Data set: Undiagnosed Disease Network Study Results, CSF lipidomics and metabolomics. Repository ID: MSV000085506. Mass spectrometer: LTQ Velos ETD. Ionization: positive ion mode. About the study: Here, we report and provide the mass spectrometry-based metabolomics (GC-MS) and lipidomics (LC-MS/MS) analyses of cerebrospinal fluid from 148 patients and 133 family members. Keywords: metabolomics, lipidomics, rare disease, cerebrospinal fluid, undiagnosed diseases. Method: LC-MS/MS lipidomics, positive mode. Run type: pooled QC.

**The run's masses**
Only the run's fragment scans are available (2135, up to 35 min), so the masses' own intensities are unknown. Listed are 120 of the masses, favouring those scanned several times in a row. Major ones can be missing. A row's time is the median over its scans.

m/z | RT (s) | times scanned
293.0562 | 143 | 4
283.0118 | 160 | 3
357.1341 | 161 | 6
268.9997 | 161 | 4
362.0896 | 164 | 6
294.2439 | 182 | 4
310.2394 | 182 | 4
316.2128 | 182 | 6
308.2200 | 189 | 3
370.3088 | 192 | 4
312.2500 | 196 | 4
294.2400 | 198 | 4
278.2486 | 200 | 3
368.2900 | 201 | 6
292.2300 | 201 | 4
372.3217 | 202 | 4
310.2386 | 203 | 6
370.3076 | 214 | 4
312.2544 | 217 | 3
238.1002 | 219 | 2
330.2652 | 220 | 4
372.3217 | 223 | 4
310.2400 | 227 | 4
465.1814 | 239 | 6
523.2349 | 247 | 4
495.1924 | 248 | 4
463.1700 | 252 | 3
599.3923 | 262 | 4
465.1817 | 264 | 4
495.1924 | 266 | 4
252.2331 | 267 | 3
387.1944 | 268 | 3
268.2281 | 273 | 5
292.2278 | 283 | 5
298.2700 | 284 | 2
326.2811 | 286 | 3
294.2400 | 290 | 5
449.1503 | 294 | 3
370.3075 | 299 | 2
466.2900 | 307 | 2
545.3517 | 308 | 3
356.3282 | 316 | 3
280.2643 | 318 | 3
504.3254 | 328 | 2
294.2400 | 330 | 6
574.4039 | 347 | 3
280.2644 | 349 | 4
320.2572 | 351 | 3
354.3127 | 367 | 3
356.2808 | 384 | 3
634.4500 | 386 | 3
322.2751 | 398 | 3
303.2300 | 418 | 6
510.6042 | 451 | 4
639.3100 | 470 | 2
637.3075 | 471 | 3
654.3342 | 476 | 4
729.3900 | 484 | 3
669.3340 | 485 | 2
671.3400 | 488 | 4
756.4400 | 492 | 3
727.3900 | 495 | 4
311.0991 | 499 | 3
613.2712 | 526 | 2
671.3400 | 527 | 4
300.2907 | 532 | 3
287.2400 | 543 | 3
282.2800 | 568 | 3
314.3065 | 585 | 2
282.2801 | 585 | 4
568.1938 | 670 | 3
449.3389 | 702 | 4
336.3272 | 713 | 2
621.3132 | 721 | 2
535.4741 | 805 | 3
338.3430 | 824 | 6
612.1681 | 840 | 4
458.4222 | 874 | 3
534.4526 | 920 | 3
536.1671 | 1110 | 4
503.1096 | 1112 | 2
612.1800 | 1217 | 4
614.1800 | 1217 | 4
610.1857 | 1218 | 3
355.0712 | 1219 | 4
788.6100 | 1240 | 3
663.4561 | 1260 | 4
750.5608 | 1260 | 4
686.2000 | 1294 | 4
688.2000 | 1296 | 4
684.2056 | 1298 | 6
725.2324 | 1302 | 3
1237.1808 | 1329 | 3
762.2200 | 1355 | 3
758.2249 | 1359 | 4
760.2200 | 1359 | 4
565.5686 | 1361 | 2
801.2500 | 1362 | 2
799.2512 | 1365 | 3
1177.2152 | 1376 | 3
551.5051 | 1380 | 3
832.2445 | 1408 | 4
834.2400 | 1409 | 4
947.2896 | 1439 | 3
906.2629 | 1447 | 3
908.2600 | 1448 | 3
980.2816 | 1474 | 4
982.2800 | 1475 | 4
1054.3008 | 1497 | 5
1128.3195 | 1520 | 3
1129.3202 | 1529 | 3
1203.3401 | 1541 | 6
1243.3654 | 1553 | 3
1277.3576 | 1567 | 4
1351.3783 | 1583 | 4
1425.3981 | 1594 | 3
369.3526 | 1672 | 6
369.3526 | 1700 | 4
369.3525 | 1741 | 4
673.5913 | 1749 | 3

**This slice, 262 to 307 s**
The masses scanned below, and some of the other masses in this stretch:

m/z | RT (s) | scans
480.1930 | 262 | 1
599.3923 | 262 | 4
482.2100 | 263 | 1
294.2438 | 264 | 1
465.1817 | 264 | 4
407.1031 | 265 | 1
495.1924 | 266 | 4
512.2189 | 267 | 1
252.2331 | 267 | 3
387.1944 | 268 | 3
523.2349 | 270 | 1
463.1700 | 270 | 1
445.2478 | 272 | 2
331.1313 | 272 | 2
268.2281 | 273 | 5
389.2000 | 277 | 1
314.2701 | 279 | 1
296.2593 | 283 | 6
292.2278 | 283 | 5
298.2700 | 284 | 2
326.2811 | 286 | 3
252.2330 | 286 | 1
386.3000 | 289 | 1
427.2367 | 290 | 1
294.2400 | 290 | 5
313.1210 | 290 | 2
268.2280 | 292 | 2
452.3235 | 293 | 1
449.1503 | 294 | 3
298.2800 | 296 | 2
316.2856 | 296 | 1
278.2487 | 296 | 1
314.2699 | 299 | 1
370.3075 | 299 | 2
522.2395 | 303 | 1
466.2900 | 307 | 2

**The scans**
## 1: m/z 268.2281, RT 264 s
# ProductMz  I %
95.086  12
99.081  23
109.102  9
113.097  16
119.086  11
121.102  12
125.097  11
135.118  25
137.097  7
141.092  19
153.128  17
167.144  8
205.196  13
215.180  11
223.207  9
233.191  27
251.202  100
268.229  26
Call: The ion is C16H30NO2+.
Peaks:
268.229 precursor
251.202 C16H27O2+ (NH3 lost)
233.191 C16H25O+ (H2O + NH3 lost)
223.207 C15H27O+ (CH3NO lost)
215.180 C16H23+ (2 H2O + NH3 lost)
205.196 C15H25+ (CH5NO2 lost)
167.144 C11H19O+
153.128 C10H17O+
141.092 C8H13O2+
137.097 C9H13O+
135.118 C10H15+
125.097 C8H13O+
121.102 C9H13+
119.086 C9H11+
113.097 C7H13O+
109.102 C8H13+
99.081 C6H11O+
95.086 C7H11+

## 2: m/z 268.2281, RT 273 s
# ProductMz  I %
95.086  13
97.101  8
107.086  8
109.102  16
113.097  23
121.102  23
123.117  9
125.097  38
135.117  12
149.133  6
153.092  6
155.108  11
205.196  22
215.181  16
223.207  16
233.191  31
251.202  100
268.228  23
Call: The ion is C16H30NO2+.
Peaks:
268.228 precursor
251.202 C16H27O2+ (NH3 lost)
233.191 C16H25O+ (H2O + NH3 lost)
223.207 C15H27O+ (CH3NO lost)
215.181 C16H23+ (2 H2O + NH3 lost)
205.196 C15H25+ (CH5NO2 lost)
155.108 C9H15O2+
153.092 C9H13O2+
149.133 C11H17+
135.117 C10H15+
125.097 C8H13O+
123.117 C9H15+
121.102 C9H13+
113.097 C7H13O+
109.102 C8H13+
107.086 C8H11+
97.101 C7H13+
95.086 C7H11+

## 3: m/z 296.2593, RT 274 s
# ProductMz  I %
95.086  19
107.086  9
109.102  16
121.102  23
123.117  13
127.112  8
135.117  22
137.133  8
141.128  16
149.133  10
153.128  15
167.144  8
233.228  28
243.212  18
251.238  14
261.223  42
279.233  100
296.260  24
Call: The ion is C18H34NO2+.
Peaks:
296.260 precursor
279.233 C18H31O2+ (NH3 lost)
261.223 C18H29O+ (H2O + NH3 lost)
251.238 C17H31O+ (CH3NO lost)
243.212 C18H27+ (2 H2O + NH3 lost)
233.228 C17H29+ (CH5NO2 lost)
167.144 C11H19O+
153.128 C10H17O+
149.133 C11H17+
141.128 C9H17O+
137.133 C10H17+
135.117 C10H15+
127.112 C8H15O+
123.117 C9H15+
121.102 C9H13+
109.102 C8H13+
107.086 C8H11+
95.086 C7H11+

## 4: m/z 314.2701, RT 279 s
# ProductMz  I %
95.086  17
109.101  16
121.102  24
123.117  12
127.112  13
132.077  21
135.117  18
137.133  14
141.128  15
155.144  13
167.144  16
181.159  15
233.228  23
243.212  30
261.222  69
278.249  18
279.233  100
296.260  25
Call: The ion is C18H36NO3+.
Peaks:
296.260 C18H34NO2+ (H2O lost)
279.233 C18H31O2+ (H2O + NH3 lost)
278.249 C18H32NO+ (2 H2O lost)
261.222 C18H29O+ (2 H2O + NH3 lost)
243.212 C18H27+
233.228 C17H29+
181.159 C12H21O+
167.144 C11H19O+
155.144 C10H19O+
141.128 C9H17O+
137.133 C10H17+
135.117 C10H15+
127.112 C8H15O+
123.117 C9H15+
121.102 C9H13+
109.101 C8H13+
95.086 C7H11+

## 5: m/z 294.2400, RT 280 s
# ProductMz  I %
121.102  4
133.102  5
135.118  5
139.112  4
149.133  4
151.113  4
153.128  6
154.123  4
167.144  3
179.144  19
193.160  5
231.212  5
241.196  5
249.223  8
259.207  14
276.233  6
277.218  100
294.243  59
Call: Tentative composition C18H32NO2+.
Peaks:
294.243 precursor
277.218 C18H29O2+ (NH3 lost)
276.233 C18H30NO+ (H2O lost)
259.207 C18H27O+ (H2O + NH3 lost)
249.223 C17H29O+ (CH3NO lost)
241.196 C18H25+ (2 H2O + NH3 lost)
231.212 C17H27+ (CH5NO2 lost)
193.160 C13H21O+
179.144 C12H19O+
153.128 C10H17O+
151.113 C10H15O+
135.118 C10H15+
133.102 C10H13+

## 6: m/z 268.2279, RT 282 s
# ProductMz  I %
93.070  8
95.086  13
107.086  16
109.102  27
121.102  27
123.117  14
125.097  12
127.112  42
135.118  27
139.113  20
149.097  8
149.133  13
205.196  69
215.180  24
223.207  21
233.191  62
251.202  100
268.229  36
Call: The ion is C16H30NO2+.
Peaks:
268.229 precursor
251.202 C16H27O2+ (NH3 lost)
233.191 C16H25O+ (H2O + NH3 lost)
223.207 C15H27O+ (CH3NO lost)
215.180 C16H23+ (2 H2O + NH3 lost)
205.196 C15H25+ (CH5NO2 lost)
149.133 C11H17+
139.113 C9H15O+
135.118 C10H15+
127.112 C8H15O+
125.097 C8H13O+
123.117 C9H15+
121.102 C9H13+
109.102 C8H13+
107.086 C8H11+
95.086 C7H11+
93.070 C7H9+

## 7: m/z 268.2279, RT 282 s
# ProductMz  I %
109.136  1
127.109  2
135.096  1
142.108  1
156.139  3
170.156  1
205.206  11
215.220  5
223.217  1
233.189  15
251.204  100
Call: Tentative composition C16H30NO2+.

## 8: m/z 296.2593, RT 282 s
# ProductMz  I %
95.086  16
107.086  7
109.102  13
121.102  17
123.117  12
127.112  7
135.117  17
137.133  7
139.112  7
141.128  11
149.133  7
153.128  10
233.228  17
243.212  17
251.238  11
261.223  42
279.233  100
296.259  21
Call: The ion is C18H34NO2+.
Peaks:
296.259 precursor
279.233 C18H31O2+ (NH3 lost)
261.223 C18H29O+ (H2O + NH3 lost)
251.238 C17H31O+ (CH3NO lost)
243.212 C18H27+ (2 H2O + NH3 lost)
233.228 C17H29+ (CH5NO2 lost)
153.128 C10H17O+
149.133 C11H17+
141.128 C9H17O+
139.112 C9H15O+
137.133 C10H17+
135.117 C10H15+
127.112 C8H15O+
123.117 C9H15+
121.102 C9H13+
109.102 C8H13+
107.086 C8H11+
95.086 C7H11+

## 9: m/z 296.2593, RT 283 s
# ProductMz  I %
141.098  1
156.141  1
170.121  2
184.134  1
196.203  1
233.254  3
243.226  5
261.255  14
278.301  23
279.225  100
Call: The ion is C18H34NO2+. This scan alone may not settle the call. Some main peaks are unassigned, so the spectrum may be mixed.

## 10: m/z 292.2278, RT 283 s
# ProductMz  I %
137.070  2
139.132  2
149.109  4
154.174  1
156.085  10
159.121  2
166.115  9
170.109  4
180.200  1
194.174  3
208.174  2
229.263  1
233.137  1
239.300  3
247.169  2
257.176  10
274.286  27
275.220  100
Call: Tentative composition C18H30NO2+. Some main peaks are unassigned, so the spectrum may be mixed.

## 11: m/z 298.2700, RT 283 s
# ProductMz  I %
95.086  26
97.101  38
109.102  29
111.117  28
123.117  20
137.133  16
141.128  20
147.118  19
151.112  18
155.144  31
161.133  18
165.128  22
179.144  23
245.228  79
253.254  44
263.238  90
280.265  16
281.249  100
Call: Small ions: 97.101 C7H13+, 95.086 C7H11+. No confident formula. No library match.

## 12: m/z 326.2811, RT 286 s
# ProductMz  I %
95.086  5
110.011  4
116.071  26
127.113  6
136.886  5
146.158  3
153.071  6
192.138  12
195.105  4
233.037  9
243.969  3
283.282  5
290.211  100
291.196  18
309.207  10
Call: Small ions: 127.113 C8H15O+, 116.071 C5H10NO2+. No confident formula. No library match.

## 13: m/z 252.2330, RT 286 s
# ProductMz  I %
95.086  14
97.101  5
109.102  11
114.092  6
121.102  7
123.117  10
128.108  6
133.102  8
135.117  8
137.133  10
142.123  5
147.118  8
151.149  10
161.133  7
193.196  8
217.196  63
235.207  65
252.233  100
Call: The ion is C16H30NO+. Likely class: Fatty Acyls.
Peaks:
252.233 precursor
235.207 C16H27O+ (NH3 lost)
217.196 C16H25+ (H2O + NH3 lost)
193.196 C14H25+ (C2H5NO lost)
151.149 C11H19+
142.123 C8H16NO+
137.133 C10H17+
135.117 C10H15+
133.102 C10H13+
128.108 C7H14NO+
123.117 C9H15+
121.102 C9H13+
114.092 C6H12NO+
109.102 C8H13+
97.101 C7H13+
95.086 C7H11+

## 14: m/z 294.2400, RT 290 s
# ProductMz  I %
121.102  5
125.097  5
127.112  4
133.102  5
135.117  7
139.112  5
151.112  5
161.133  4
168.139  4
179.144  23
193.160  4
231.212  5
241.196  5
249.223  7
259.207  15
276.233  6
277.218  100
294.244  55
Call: Tentative composition C18H32NO2+.
Peaks:
294.244 precursor
277.218 C18H29O2+ (NH3 lost)
276.233 C18H30NO+ (H2O lost)
259.207 C18H27O+ (H2O + NH3 lost)
249.223 C17H29O+ (CH3NO lost)
241.196 C18H25+ (2 H2O + NH3 lost)
231.212 C17H27+ (CH5NO2 lost)
179.144 C12H19O+
168.139 C10H18NO+
161.133 C12H17+
151.112 C10H15O+
139.112 C9H15O+
135.117 C10H15+
133.102 C10H13+
127.112 C8H15O+
125.097 C8H13O+
121.102 C9H13+

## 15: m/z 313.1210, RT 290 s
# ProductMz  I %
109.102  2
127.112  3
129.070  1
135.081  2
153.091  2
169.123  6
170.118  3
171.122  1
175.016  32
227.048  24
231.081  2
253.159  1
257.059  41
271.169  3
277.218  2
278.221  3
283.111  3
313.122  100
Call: Precursor loses C4H8 to 257.059. Ranked ion formulas (unconfirmed): C15H22O5P+ 0.39; C14H21N2O4S+ 0.11. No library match.

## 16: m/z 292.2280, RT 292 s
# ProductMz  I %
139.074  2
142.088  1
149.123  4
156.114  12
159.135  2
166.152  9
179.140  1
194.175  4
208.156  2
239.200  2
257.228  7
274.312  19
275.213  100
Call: Tentative composition C18H30NO2+. Some main peaks are unassigned, so the spectrum may be mixed.

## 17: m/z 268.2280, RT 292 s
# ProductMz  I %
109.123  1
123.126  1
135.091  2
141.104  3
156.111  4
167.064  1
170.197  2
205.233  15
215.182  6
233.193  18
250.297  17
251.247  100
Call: The ion is C16H30NO2+. This scan alone may not settle the call. Some main peaks are unassigned, so the spectrum may be mixed.

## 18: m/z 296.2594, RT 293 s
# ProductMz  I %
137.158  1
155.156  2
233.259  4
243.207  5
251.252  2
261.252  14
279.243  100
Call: The ion is C18H34NO2+. This scan alone may not settle the call. Some main peaks are unassigned, so the spectrum may be mixed.

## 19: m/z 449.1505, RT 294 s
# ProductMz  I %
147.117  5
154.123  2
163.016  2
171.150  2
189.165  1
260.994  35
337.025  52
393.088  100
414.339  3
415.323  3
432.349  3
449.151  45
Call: Precursor loses C4H8 to 393.088. Small ions: 147.117 C11H15+. No confident formula. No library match.

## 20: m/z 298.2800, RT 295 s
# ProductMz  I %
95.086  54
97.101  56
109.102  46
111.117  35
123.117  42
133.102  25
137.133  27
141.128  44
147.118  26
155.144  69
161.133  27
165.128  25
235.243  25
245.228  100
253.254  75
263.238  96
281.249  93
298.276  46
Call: Small ions: 97.101 C7H13+, 95.086 C7H11+. No confident formula. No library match.

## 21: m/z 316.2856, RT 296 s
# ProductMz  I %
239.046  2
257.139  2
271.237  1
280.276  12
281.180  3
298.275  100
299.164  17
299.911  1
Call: The ion is C18H38NO3+.
Peaks:
298.275 C18H36NO2+ (H2O lost)

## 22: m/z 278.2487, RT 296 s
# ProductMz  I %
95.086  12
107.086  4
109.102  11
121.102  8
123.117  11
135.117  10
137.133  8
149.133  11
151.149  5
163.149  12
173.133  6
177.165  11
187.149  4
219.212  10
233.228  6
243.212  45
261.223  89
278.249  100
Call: The ion is C18H32NO+.
Peaks:
278.249 precursor
261.223 C18H29O+ (NH3 lost)
243.212 C18H27+ (H2O + NH3 lost)
233.228 C17H29+ (CH3NO lost)
219.212 C16H27+ (C2H5NO lost)
177.165 C13H21+
163.149 C12H19+
151.149 C11H19+
149.133 C11H17+
137.133 C10H17+
135.117 C10H15+
123.117 C9H15+
121.102 C9H13+
109.102 C8H13+
107.086 C8H11+
95.086 C7H11+

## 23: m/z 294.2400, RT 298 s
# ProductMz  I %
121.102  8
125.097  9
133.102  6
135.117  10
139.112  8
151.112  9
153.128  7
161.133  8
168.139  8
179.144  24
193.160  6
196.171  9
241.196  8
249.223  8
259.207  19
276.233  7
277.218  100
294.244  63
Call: Tentative composition C18H32NO2+.
Peaks:
294.244 precursor
277.218 C18H29O2+ (NH3 lost)
276.233 C18H30NO+ (H2O lost)
259.207 C18H27O+ (H2O + NH3 lost)
249.223 C17H29O+ (CH3NO lost)
241.196 C18H25+ (2 H2O + NH3 lost)
196.171 C12H22NO+ (C6H10O lost)
193.160 C13H21O+
179.144 C12H19O+
168.139 C10H18NO+
161.133 C12H17+
153.128 C10H17O+
151.112 C10H15O+
139.112 C9H15O+
135.117 C10H15+
133.102 C10H13+
125.097 C8H13O+
121.102 C9H13+

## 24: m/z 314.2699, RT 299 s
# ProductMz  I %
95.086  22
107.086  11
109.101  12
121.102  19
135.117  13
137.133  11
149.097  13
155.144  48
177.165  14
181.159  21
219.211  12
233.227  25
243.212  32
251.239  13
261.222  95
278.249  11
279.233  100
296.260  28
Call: The ion is C18H36NO3+.
Peaks:
296.260 C18H34NO2+ (H2O lost)
279.233 C18H31O2+ (H2O + NH3 lost)
278.249 C18H32NO+ (2 H2O lost)
261.222 C18H29O+ (2 H2O + NH3 lost)
251.239 C17H31O+ (CH5NO2 lost)
243.212 C18H27+
233.227 C17H29+
219.211 C16H27+
181.159 C12H21O+
155.144 C10H19O+
149.097 C10H13O+
137.133 C10H17+
135.117 C10H15+
121.102 C9H13+
109.101 C8H13+
107.086 C8H11+
95.086 C7H11+

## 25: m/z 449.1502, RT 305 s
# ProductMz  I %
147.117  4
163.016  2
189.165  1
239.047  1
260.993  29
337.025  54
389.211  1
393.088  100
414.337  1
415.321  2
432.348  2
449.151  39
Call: Precursor loses C4H8 to 393.088. Ranked ion formulas (unconfirmed): C20H25N4O6S+ 0.12. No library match.

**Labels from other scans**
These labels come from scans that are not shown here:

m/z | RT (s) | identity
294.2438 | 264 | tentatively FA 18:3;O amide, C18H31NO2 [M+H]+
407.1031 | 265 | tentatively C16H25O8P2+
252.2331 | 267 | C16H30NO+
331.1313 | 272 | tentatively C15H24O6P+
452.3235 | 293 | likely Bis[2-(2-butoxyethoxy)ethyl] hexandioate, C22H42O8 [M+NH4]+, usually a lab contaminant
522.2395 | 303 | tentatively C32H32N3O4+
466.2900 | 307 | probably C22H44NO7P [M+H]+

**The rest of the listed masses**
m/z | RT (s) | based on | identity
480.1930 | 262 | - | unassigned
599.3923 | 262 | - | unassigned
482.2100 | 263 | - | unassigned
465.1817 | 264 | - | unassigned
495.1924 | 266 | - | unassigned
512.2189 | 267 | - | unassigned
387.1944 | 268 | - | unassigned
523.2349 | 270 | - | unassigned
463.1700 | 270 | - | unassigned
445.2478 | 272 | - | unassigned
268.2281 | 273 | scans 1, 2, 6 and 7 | C16H30NO2+
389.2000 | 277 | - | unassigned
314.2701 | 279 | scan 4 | C18H36NO3+
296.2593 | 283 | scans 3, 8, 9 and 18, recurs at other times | C18H34NO2+ (perhaps background, or a peak's tail)
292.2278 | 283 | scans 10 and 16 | tentatively C18H30NO2+ (the spectrum may be mixed)
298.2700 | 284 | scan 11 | unassigned
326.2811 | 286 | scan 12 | unassigned
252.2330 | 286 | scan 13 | C16H30NO+
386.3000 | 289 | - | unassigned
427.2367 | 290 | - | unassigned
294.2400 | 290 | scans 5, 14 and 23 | tentatively C18H32NO2+
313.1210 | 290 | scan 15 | unassigned
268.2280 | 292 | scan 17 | probably C16H30NO2+ (the spectrum may be mixed)
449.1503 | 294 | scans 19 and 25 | unassigned
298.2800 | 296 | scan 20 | unassigned
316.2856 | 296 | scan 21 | C18H38NO3+
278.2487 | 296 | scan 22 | C18H32NO+
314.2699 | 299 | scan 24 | C18H36NO3+
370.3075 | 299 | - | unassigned